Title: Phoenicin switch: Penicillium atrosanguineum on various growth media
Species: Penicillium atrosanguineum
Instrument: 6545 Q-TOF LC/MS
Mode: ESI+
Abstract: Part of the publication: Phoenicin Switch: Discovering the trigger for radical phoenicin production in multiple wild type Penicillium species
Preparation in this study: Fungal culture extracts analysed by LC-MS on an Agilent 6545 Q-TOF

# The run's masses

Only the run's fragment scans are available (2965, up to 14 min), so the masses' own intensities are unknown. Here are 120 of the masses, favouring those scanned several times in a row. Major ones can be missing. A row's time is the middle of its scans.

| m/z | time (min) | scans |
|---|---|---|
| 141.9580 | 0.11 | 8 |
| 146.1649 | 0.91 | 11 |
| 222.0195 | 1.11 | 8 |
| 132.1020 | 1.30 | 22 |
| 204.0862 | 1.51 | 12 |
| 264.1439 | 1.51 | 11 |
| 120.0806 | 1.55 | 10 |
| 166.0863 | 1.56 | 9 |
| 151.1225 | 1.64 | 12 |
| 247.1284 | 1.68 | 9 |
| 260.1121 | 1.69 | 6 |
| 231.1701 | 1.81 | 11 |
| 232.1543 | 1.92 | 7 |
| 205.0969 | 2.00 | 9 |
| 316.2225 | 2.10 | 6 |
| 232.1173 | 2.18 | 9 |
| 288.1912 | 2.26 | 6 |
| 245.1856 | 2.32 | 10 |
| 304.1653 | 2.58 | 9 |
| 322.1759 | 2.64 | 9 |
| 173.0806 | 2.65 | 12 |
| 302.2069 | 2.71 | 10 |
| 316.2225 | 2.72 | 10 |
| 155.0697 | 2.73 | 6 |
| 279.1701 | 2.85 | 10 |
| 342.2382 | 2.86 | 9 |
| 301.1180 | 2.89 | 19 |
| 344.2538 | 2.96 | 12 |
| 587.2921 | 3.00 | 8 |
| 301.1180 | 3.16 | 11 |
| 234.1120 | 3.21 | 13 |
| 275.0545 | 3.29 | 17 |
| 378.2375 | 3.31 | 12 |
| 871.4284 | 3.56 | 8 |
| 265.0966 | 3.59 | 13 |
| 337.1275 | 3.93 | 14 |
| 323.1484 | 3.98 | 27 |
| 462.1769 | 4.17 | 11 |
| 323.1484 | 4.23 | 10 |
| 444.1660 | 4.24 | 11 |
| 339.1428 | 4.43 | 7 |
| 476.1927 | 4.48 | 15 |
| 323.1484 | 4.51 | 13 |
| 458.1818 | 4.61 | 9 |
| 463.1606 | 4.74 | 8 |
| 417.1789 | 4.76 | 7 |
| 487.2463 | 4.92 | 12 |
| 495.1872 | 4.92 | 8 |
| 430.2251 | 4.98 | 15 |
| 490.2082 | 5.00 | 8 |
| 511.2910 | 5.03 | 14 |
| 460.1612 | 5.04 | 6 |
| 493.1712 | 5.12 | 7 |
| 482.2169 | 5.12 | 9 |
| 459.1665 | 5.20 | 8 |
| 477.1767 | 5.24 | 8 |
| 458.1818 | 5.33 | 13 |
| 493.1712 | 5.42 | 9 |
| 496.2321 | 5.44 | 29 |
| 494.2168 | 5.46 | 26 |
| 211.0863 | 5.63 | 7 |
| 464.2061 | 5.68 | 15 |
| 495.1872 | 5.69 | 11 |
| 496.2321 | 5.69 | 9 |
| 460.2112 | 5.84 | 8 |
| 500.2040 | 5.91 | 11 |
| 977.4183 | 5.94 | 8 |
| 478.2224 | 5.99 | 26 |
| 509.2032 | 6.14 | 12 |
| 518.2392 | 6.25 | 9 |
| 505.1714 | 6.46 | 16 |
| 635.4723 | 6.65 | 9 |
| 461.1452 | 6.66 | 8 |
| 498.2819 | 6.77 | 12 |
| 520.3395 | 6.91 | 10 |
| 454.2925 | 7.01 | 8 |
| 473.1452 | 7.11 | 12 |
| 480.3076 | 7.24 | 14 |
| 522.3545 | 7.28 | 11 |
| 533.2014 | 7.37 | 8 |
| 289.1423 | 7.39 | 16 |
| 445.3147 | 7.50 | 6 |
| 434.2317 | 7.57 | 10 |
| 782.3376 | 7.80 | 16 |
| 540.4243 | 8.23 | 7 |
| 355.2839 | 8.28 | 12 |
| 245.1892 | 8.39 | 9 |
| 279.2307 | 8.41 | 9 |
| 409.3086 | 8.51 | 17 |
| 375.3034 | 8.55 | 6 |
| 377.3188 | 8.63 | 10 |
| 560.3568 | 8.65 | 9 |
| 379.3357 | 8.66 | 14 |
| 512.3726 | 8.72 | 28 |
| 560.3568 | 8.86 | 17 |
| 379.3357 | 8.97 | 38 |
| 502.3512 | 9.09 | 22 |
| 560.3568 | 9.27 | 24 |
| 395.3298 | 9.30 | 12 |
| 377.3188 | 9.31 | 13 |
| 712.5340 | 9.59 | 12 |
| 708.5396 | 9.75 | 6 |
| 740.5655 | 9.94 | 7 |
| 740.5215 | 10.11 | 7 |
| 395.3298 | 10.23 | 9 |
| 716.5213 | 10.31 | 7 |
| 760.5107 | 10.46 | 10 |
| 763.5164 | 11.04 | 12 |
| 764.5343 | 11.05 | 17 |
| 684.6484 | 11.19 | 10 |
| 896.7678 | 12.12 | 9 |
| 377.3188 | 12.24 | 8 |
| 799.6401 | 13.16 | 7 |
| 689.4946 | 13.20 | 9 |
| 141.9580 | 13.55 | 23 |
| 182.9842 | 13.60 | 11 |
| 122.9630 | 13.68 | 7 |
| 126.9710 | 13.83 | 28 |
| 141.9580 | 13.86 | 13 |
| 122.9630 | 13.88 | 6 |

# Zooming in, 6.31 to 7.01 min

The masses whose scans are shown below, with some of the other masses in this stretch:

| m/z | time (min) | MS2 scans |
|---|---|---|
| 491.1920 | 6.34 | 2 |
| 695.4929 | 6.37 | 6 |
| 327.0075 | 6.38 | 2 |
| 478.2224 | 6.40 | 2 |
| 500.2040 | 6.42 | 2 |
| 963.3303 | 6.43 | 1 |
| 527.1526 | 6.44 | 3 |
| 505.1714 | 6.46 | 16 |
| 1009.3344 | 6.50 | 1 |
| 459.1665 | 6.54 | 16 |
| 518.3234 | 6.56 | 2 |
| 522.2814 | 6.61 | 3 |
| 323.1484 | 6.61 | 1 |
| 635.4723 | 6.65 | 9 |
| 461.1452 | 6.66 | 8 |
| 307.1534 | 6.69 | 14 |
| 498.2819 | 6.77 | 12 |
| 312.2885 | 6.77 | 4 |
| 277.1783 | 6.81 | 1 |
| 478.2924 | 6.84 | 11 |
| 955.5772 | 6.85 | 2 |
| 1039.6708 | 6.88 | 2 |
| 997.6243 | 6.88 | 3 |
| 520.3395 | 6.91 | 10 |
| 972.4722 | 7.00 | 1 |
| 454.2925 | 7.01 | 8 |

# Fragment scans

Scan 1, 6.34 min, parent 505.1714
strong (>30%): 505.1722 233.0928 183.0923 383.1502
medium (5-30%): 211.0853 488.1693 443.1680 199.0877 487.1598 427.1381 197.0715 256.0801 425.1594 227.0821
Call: C26H25N4O7+; most likely C26H24N4O7 as [M+H]+. No structure assigned.
Candidates for C26H24N4O7 [M+H]+, with the chance of each: Tryptoquialanine B, CC(=O)OC(C)c1nc2ccccc2c(=O)n1C1CC2(OC1=O)c1ccccc1N1C(=O)C(C)N(O)C12 0.15; CC(=O)ON1C(C)C(=O)N2c3ccccc3C3(CC(n4c(C(C)O)nc5ccccc5c4=O)C(=O)O3)C21 (in silico) 0.04; none of these 0.81
Annotated peaks: 505.1722 C26H25N4O7+ precursor; 488.1693 C26H24N4O6+•; 487.1598 C26H23N4O6+ (H2O lost); 427.1381 C24H19N4O4+ (C2H6O3 lost); 383.1502 C23H19N4O2+; 227.0821 C13H11N2O2+; 211.0853 C13H11N2O+; 197.0715 C12H9N2O+; 183.0923 C12H11N2+

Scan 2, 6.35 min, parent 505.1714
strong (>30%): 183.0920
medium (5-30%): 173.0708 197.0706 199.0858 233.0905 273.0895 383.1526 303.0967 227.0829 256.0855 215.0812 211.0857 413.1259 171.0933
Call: C26H25N4O7+; most likely C26H24N4O7 as [M+H]+. No structure assigned.
Candidates for C26H24N4O7 [M+H]+, with the chance of each: Tryptoquialanine B, CC(=O)OC(C)c1nc2ccccc2c(=O)n1C1CC2(OC1=O)c1ccccc1N1C(=O)C(C)N(O)C12 0.15; CC(=O)ON1C(C)C(=O)N2c3ccccc3C3(CC(n4c(C(C)O)nc5ccccc5c4=O)C(=O)O3)C21 (in silico) 0.04; none of these 0.81
Annotated peaks: 303.0967 C15H15N2O5+; 256.0855 C17H10N3+; 215.0812 C12H11N2O2+; 211.0857 C13H11N2O+; 199.0858 C12H11N2O+; 197.0706 C12H9N2O+; 183.0920 C12H11N2+; 173.0708 C10H9N2O+

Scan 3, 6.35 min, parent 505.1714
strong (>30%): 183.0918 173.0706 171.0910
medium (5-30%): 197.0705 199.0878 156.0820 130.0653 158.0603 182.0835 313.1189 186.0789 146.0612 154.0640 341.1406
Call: C26H25N4O7+; most likely C26H24N4O7 as [M+H]+. No structure assigned. Class: Carboxylic acids and derivatives.
Candidates for C26H24N4O7 [M+H]+, with the chance of each: Tryptoquialanine B, CC(=O)OC(C)c1nc2ccccc2c(=O)n1C1CC2(OC1=O)c1ccccc1N1C(=O)C(C)N(O)C12 0.18; CC(=O)ON1C(C)C(=O)N2c3ccccc3C3(CC(n4c(C(C)O)nc5ccccc5c4=O)C(=O)O3)C21 (in silico) 0.08; none of these 0.74
Annotated peaks: 313.1189 C17H17N2O4+; 197.0705 C12H9N2O+; 183.0918 C12H11N2+; 173.0706 C10H9N2O+; 171.0910 C11H11N2+; 158.0603 C10H8NO+; 154.0640 C11H8N+; 130.0653 C9H8N+

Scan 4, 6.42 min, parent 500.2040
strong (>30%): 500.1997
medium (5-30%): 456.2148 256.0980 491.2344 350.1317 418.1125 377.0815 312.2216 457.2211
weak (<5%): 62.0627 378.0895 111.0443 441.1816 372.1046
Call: Precursor loses CO2 to 456.2148. Low-mass fragments fit 111.0443 C6H7O2+.

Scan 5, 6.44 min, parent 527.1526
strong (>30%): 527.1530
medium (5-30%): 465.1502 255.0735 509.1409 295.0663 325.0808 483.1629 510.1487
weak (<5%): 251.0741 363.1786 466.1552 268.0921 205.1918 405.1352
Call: Elutes with scan 1, and the two masses fit one molecule, C26H24N4O7, as [M+H]+ there and [M+Na]+ here. So this ion is probably C26H24N4NaO7+.
Annotated peaks: 527.1530 C26H24N4NaO7+ precursor; 510.1487 C26H23N4NaO6+•; 509.1409 C26H22N4NaO6+ (H2O lost); 483.1629 C25H24N4NaO5+ (CO2 lost); 405.1352 C25H17N4O2+; 325.0808 C17H13N2O5+; 295.0663 C11H11N4O6+; 268.0921 C11H14N3O5+; 255.0735 C12H12N2NaO3+; 251.0741 C8H12N4NaO4+

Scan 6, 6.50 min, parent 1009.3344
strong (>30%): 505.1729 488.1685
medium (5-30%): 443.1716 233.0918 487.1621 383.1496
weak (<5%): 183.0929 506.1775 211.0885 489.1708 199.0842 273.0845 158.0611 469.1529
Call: Appears at about the same time as scan 1, and together they fit one molecule, C26H24N4O7, as [M+H]+ there and [2M+H]+ here. So this ion is probably C52H49N8O14+.
Annotated peaks: 233.0918 C12H13N2O3+

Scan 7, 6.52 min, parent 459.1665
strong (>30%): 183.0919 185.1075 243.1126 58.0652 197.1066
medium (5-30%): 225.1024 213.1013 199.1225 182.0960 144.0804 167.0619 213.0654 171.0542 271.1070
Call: C25H23N4O5+; most likely C25H22N4O5 as [M+H]+. No structure assigned.
Candidates, with the chance of each: CC(=O)c1nc2ccccc2c(=O)n1C1CC2(OC1=O)c1ccccc1N1C(=O)C(C)(C)NC12 as [M+H]+ 0.15; CC(=O)N1C2N(C(=O)C1(C)C)c1ccccc1C21CC(n2cnc3ccccc3c2=O)C(=O)O1 as [M+H]+ (in silico) 0.05; CC(=O)c1nc2ccccc2c(=O)n1C(CC1(O)c2ccccc2N2C(=O)C(C)(C)NC21)C(=O)O as [M+H-H2O]+ 0.04; none of these 0.76
Annotated peaks: 271.1070 C15H15N2O3+; 243.1126 C14H15N2O2+; 225.1024 C14H13N2O+; 213.1013 C13H13N2O+; 213.0654 C12H9N2O2+; 199.1225 C13H15N2+; 197.1066 C13H13N2+; 185.1075 C12H13N2+; 183.0919 C12H11N2+; 182.0960 C13H12N+; 171.0542 C10H7N2O+; 144.0804 C10H10N+; 58.0652 C3H8N+

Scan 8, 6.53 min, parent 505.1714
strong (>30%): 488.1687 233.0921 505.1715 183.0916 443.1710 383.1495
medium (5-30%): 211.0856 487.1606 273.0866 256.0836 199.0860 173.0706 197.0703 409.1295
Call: C26H25N4O7+; most likely C26H24N4O7 as [M+H]+. No structure assigned.
Candidates for C26H24N4O7 [M+H]+, with the chance of each: Tryptoquialanine B, CC(=O)OC(C)c1nc2ccccc2c(=O)n1C1CC2(OC1=O)c1ccccc1N1C(=O)C(C)N(O)C12 0.18; none of these 0.82
Annotated peaks: 505.1715 C26H25N4O7+ precursor; 488.1687 C26H24N4O6+•; 487.1606 C26H23N4O6+ (H2O lost); 443.1710 C25H23N4O4+ (CH2O3 lost); 409.1295 C24H17N4O3+; 273.0866 C14H13N2O4+; 256.0836 C14H12N2O3+•; 233.0921 C12H13N2O3+; 211.0856 C13H11N2O+; 199.0860 C12H11N2O+; 197.0703 C12H9N2O+; 183.0916 C12H11N2+; 173.0706 C10H9N2O+

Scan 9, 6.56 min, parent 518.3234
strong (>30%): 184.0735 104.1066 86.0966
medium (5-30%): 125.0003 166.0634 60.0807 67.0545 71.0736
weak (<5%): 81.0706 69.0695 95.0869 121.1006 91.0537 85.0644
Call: LPC 18:3, C26H48NO7P, [M+H]+; lysophosphatidylcholine by its class-specific fragments.
Annotated peaks: 184.0735 C5H15NO4P+; 166.0634 C5H13NO3P+; 125.0003 C2H6O4P+; 104.1066 C5H14NO+; 86.0966 C5H12N+; 81.0706 C6H9+; 67.0545 C5H7+; 60.0807 C3H10N+

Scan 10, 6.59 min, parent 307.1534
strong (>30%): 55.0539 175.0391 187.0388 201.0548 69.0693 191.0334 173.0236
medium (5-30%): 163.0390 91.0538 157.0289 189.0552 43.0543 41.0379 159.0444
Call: C17H23O5+; most likely C17H22O5 as [M+H]+. No structure assigned.
Candidates for C17H22O5 [M+H]+, with the chance of each: CCCCCCCC1CC2=CC(=O)C(C(=O)O)=C(O)C2=CO1 0.15; none of these 0.85
Annotated peaks: 191.0334 C10H7O4+; 189.0552 C11H9O3+; 175.0391 C10H7O3+; 163.0390 C9H7O3+; 159.0444 C10H7O2+; 91.0538 C7H7+; 69.0693 C5H9+; 55.0539 C4H7+; 43.0543 C3H7+; 41.0379 C3H5+

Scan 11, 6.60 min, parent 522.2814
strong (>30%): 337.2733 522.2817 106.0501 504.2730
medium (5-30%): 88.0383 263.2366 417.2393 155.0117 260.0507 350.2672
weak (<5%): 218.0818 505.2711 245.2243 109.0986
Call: Probably LPS 18:2, C24H44NO9P, as [M+H]+.
Annotated peaks: 522.2817 C24H45NO9P+ precursor; 504.2730 C24H43NO8P+ (H2O lost); 417.2393 C21H38O6P+; 350.2672 C21H36NO3+; 337.2733 C21H37O3+; 263.2366 C18H31O+; 106.0501 C3H8NO3+; 88.0383 C3H6NO2+

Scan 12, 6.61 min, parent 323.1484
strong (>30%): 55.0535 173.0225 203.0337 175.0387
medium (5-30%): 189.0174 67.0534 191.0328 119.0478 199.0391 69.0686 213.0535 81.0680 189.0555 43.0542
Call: C17H23O6+; most likely C17H22O6 as [M+H]+. No structure assigned. This scan alone may not settle the call.
Annotated peaks: 191.0328 C10H7O4+; 175.0387 C10H7O3+; 67.0534 C5H7+; 55.0535 C4H7+; 43.0542 C3H7+

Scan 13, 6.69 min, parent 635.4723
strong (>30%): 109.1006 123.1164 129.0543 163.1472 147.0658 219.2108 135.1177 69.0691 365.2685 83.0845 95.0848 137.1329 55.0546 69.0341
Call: Low-mass fragments fit 163.1472 C12H19+, 137.1329 C10H17+, 129.0543 C6H9O3+, 123.1164 C9H15+, 109.1006 C8H13+, 95.0848 C7H11+, 69.0691 C5H9+, 69.0341 C4H5O+, 55.0546 C4H7+.

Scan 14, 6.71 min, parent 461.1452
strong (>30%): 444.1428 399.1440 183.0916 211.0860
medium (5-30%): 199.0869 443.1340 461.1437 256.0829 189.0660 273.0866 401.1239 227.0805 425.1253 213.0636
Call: C24H21N4O6+; most likely C24H20N4O6 as [M+H]+. No structure assigned.
Candidates for C24H20N4O6 [M+H]+, with the chance of each: CC(=O)c1nc2ccccc2c(=O)n1C1CC2(OC1=O)c1ccccc1N1C(=O)C(C)N(O)C12 (in silico) 0.15; none of these 0.85
Annotated peaks: 461.1437 C24H21N4O6+ precursor; 444.1428 C24H20N4O5+•; 443.1340 C24H19N4O5+ (H2O lost); 425.1253 C24H17N4O4+ (2 H2O lost); 401.1239 C22H17N4O4+ (C2H4O2 lost); 399.1440 C23H19N4O3+ (CH2O3 lost); 273.0866 C14H13N2O4+; 256.0829 C14H12N2O3+•; 227.0805 C13H11N2O2+; 211.0860 C13H11N2O+; 199.0869 C12H11N2O+; 189.0660 C10H9N2O2+; 183.0916 C12H11N2+

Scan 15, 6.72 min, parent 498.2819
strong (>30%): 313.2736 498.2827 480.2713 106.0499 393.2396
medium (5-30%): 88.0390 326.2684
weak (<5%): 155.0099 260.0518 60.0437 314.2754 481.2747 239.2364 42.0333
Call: A weak lead: LPS 16:0, C22H44NO9P, [M+H]+.
Annotated peaks: 498.2827 C22H45NO9P+ precursor; 480.2713 C22H43NO8P+ (H2O lost); 393.2396 C19H38O6P+; 326.2684 C19H36NO3+; 313.2736 C19H37O3+; 155.0099 C3H8O5P+; 106.0499 C3H8NO3+; 88.0390 C3H6NO2+

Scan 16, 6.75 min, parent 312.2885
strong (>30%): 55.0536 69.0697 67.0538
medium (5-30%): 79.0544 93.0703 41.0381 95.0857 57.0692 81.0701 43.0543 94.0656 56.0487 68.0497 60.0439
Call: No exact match. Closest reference: SPB 18:1;O2 ([M+H]+ 300.2897), shifted by +12.0000 (+C). Likely C19H37NO2, observed as [M+H]+. The formula is firmer than the structure.
Annotated peaks: 95.0857 C7H11+; 94.0656 C6H8N+; 93.0703 C7H9+; 81.0701 C6H9+; 79.0544 C6H7+; 69.0697 C5H9+; 68.0497 C4H6N+; 67.0538 C5H7+; 60.0439 C2H6NO+; 57.0692 C4H9+; 56.0487 C3H6N+; 55.0536 C4H7+; 43.0543 C3H7+; 41.0381 C3H5+

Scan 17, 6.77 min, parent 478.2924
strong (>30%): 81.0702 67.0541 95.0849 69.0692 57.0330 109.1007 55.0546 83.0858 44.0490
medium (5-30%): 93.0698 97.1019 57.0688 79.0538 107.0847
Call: C23H45NO7P+; most likely C23H44NO7P as [M+H]+. No structure assigned.
Annotated peaks: 109.1007 C8H13+; 107.0847 C8H11+; 97.1019 C7H13+; 95.0849 C7H11+; 93.0698 C7H9+; 83.0858 C6H11+; 81.0702 C6H9+; 79.0538 C6H7+; 69.0692 C5H9+; 67.0541 C5H7+; 57.0688 C4H9+; 57.0330 C3H5O+; 55.0546 C4H7+; 44.0490 C2H6N+

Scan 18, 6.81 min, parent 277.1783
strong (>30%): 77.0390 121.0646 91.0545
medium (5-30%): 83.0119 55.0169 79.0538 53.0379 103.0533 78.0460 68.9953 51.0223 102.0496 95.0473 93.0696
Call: Low-mass fragments fit 121.0646 C8H9O+, 103.0533 C8H7+, 93.0696 C7H9+, 91.0545 C7H7+, 83.0119 C4H3O2+, 79.0538 C6H7+, 77.0390 C6H5+, 53.0379 C4H5+, 51.0223 C4H3+. Commonly read as 91.0545 (benzyl or tropylium), though other structures fit. Formula candidates: C17H25O3+, score 0.29.

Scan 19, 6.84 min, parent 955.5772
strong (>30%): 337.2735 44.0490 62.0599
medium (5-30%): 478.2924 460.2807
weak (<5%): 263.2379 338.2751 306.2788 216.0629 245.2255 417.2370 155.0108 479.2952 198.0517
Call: Appears at about the same time as scan 17, and the two masses fit one molecule, C23H44NO7P, as [M+H]+ there and [2M+H]+ here. Probably LPE 18:2, C23H44NO7P, as [2M+H]+. Another ion of the same compound would help confirm this.
Annotated peaks: 460.2807 C23H43NO6P+; 337.2735 C21H37O3+; 306.2788 C20H36NO+; 62.0599 C2H8NO+; 44.0490 C2H6N+

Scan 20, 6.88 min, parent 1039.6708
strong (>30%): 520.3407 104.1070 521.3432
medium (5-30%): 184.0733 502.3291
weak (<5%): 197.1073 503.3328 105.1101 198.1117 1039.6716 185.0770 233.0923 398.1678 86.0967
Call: Ion formula probably C52H101N2O14P2+. Much of the strong signal is not assigned to this ion.

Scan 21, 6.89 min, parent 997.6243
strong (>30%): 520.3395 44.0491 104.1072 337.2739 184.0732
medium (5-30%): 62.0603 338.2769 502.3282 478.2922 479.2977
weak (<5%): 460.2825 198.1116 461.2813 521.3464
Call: Low-mass fragments fit 104.1072 C5H14NO+, 62.0603 C2H8NO+, 44.0491 C2H6N+. Commonly read as 104.1072 (choline), though other structures fit.

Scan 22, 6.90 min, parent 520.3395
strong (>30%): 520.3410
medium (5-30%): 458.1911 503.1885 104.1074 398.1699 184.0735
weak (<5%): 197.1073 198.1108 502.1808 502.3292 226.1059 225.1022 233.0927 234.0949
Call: [M+H]+ of LPC 18:2, C26H50NO7P (rule-based lipid annotation).
Annotated peaks: 520.3410 C26H51NO7P+ precursor; 502.3292 C26H49NO6P+ (H2O lost); 233.0927 C10H18O4P+; 184.0735 C5H15NO4P+; 104.1074 C5H14NO+

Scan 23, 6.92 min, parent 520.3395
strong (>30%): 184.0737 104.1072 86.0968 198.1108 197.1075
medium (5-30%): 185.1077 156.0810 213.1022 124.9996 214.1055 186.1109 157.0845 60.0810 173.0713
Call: lysophosphatidylcholine; LPC 18:2; C26H50NO7P; [M+H]+.
Annotated peaks: 184.0737 C5H15NO4P+; 156.0810 C11H10N+; 124.9996 C2H6O4P+; 104.1072 C5H14NO+; 86.0968 C5H12N+; 60.0810 C3H10N+

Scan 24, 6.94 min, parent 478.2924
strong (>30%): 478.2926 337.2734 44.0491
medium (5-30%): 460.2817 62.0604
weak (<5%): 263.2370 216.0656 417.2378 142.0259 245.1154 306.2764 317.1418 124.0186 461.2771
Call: Elutes with scan 19, and the two masses fit one molecule, C23H44NO7P, as [2M+H]+ there and [M+H]+ here. Fragments are those of a lysophosphatidylethanolamine. Mass fits LPE 18:2, C23H44NO7P, as [M+H]+.
Annotated peaks: 478.2926 C23H45NO7P+ precursor; 460.2817 C23H43NO6P+ (H2O lost); 417.2378 C21H38O6P+ (C2H7NO lost); 337.2734 C21H37O3+; 263.2370 C18H31O+; 245.1154 C8H22O6P+; 216.0656 C12H10NO3+; 142.0259 C2H9NO4P+; 62.0604 C2H8NO+; 44.0491 C2H6N+

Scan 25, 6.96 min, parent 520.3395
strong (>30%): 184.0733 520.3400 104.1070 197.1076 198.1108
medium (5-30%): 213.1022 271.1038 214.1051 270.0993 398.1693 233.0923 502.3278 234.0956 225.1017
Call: Level 3: LPC 18:2 | C26H50NO7P | [M+H]+.
Annotated peaks: 520.3400 C26H51NO7P+ precursor; 502.3278 C26H49NO6P+ (H2O lost); 233.0923 C10H18O4P+; 184.0733 C5H15NO4P+; 104.1070 C5H14NO+

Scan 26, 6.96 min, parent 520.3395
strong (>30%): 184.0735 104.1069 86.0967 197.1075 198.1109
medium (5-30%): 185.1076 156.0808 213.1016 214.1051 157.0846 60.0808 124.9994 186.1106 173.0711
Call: Level 3: LPC 18:2 | C26H50NO7P | [M+H]+.
Annotated peaks: 184.0735 C5H15NO4P+; 156.0808 C11H10N+; 124.9994 C2H6O4P+; 104.1069 C5H14NO+; 86.0967 C5H12N+; 60.0808 C3H10N+

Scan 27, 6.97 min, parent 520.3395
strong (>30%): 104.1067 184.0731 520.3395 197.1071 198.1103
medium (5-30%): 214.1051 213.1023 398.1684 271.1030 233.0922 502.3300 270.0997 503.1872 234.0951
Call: Level 3: LPC 18:2 | C26H50NO7P | [M+H]+.
Annotated peaks: 520.3395 C26H51NO7P+ precursor; 502.3300 C26H49NO6P+ (H2O lost); 184.0731 C5H15NO4P+; 104.1067 C5H14NO+

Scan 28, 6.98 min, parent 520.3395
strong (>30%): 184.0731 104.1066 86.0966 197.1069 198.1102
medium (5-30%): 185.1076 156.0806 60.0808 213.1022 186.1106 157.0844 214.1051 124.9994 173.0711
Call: [M+H]+ of LPC 18:2, C26H50NO7P (rule-based lipid annotation).
Annotated peaks: 184.0731 C5H15NO4P+; 156.0806 C11H10N+; 124.9994 C2H6O4P+; 104.1066 C5H14NO+; 86.0966 C5H12N+; 60.0808 C3H10N+

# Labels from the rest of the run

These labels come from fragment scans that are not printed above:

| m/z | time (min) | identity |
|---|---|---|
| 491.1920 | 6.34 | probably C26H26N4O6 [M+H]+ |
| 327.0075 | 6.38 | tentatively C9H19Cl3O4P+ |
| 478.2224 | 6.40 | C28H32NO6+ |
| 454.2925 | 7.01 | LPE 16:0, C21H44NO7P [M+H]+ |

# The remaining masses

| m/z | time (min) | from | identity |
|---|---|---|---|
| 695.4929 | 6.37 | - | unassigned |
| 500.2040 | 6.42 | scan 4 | unassigned |
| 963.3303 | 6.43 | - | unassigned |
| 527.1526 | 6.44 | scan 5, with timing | probably [M+Na]+ of the molecule that gives 505.1714 (C26H24N4O7) |
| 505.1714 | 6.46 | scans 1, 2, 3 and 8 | probably C26H24N4O7 [M+H]+ |
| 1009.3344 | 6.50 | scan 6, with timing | probably [2M+H]+ of the molecule that gives 505.1714 (C26H24N4O7) |
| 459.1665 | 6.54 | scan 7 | probably C25H22N4O5 [M+H]+ |
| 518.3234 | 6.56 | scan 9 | LPC 18:3, C26H48NO7P [M+H]+ |
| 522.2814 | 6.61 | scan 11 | likely LPS 18:2, C24H44NO9P [M+H]+ |
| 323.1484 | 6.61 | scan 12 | probably C17H22O6 [M+H]+ |
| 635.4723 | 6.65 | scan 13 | unassigned |
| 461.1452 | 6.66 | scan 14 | probably C24H20N4O6 [M+H]+ |
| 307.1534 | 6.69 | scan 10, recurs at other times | probably C17H22O5 [M+H]+ (perhaps background, or a peak's tail) |
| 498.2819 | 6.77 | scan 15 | tentatively LPS 16:0, C22H44NO9P [M+H]+ |
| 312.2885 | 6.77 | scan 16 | probably C19H37NO2 [M+H]+ |
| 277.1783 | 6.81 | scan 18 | unassigned |
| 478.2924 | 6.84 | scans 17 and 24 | LPE 18:2, C23H44NO7P [M+H]+ |
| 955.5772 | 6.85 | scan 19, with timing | probably [2M+H]+ of the molecule that gives 478.2924 (LPE 18:2) |
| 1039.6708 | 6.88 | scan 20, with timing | probably [2M+H]+ of the molecule that gives 520.3395 (LPC 18:2) |
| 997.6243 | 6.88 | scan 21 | unassigned |
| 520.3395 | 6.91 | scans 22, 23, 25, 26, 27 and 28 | LPC 18:2, C26H50NO7P [M+H]+ |
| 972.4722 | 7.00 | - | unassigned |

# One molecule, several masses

- At 6.46 min, 3 masses probably come from one molecule, C26H24N4O7: 505.1714 [M+H]+, 527.1526 [M+Na]+ and 1009.3344 [2M+H]+.
- At 6.84 min, 2 masses probably come from one molecule, LPE 18:2 (C23H44NO7P): 478.2924 [M+H]+ and 955.5772 [2M+H]+.
- At 6.91 min, 2 masses probably come from one molecule, LPC 18:2 (C26H50NO7P): 520.3395 [M+H]+ and 1039.6708 [2M+H]+.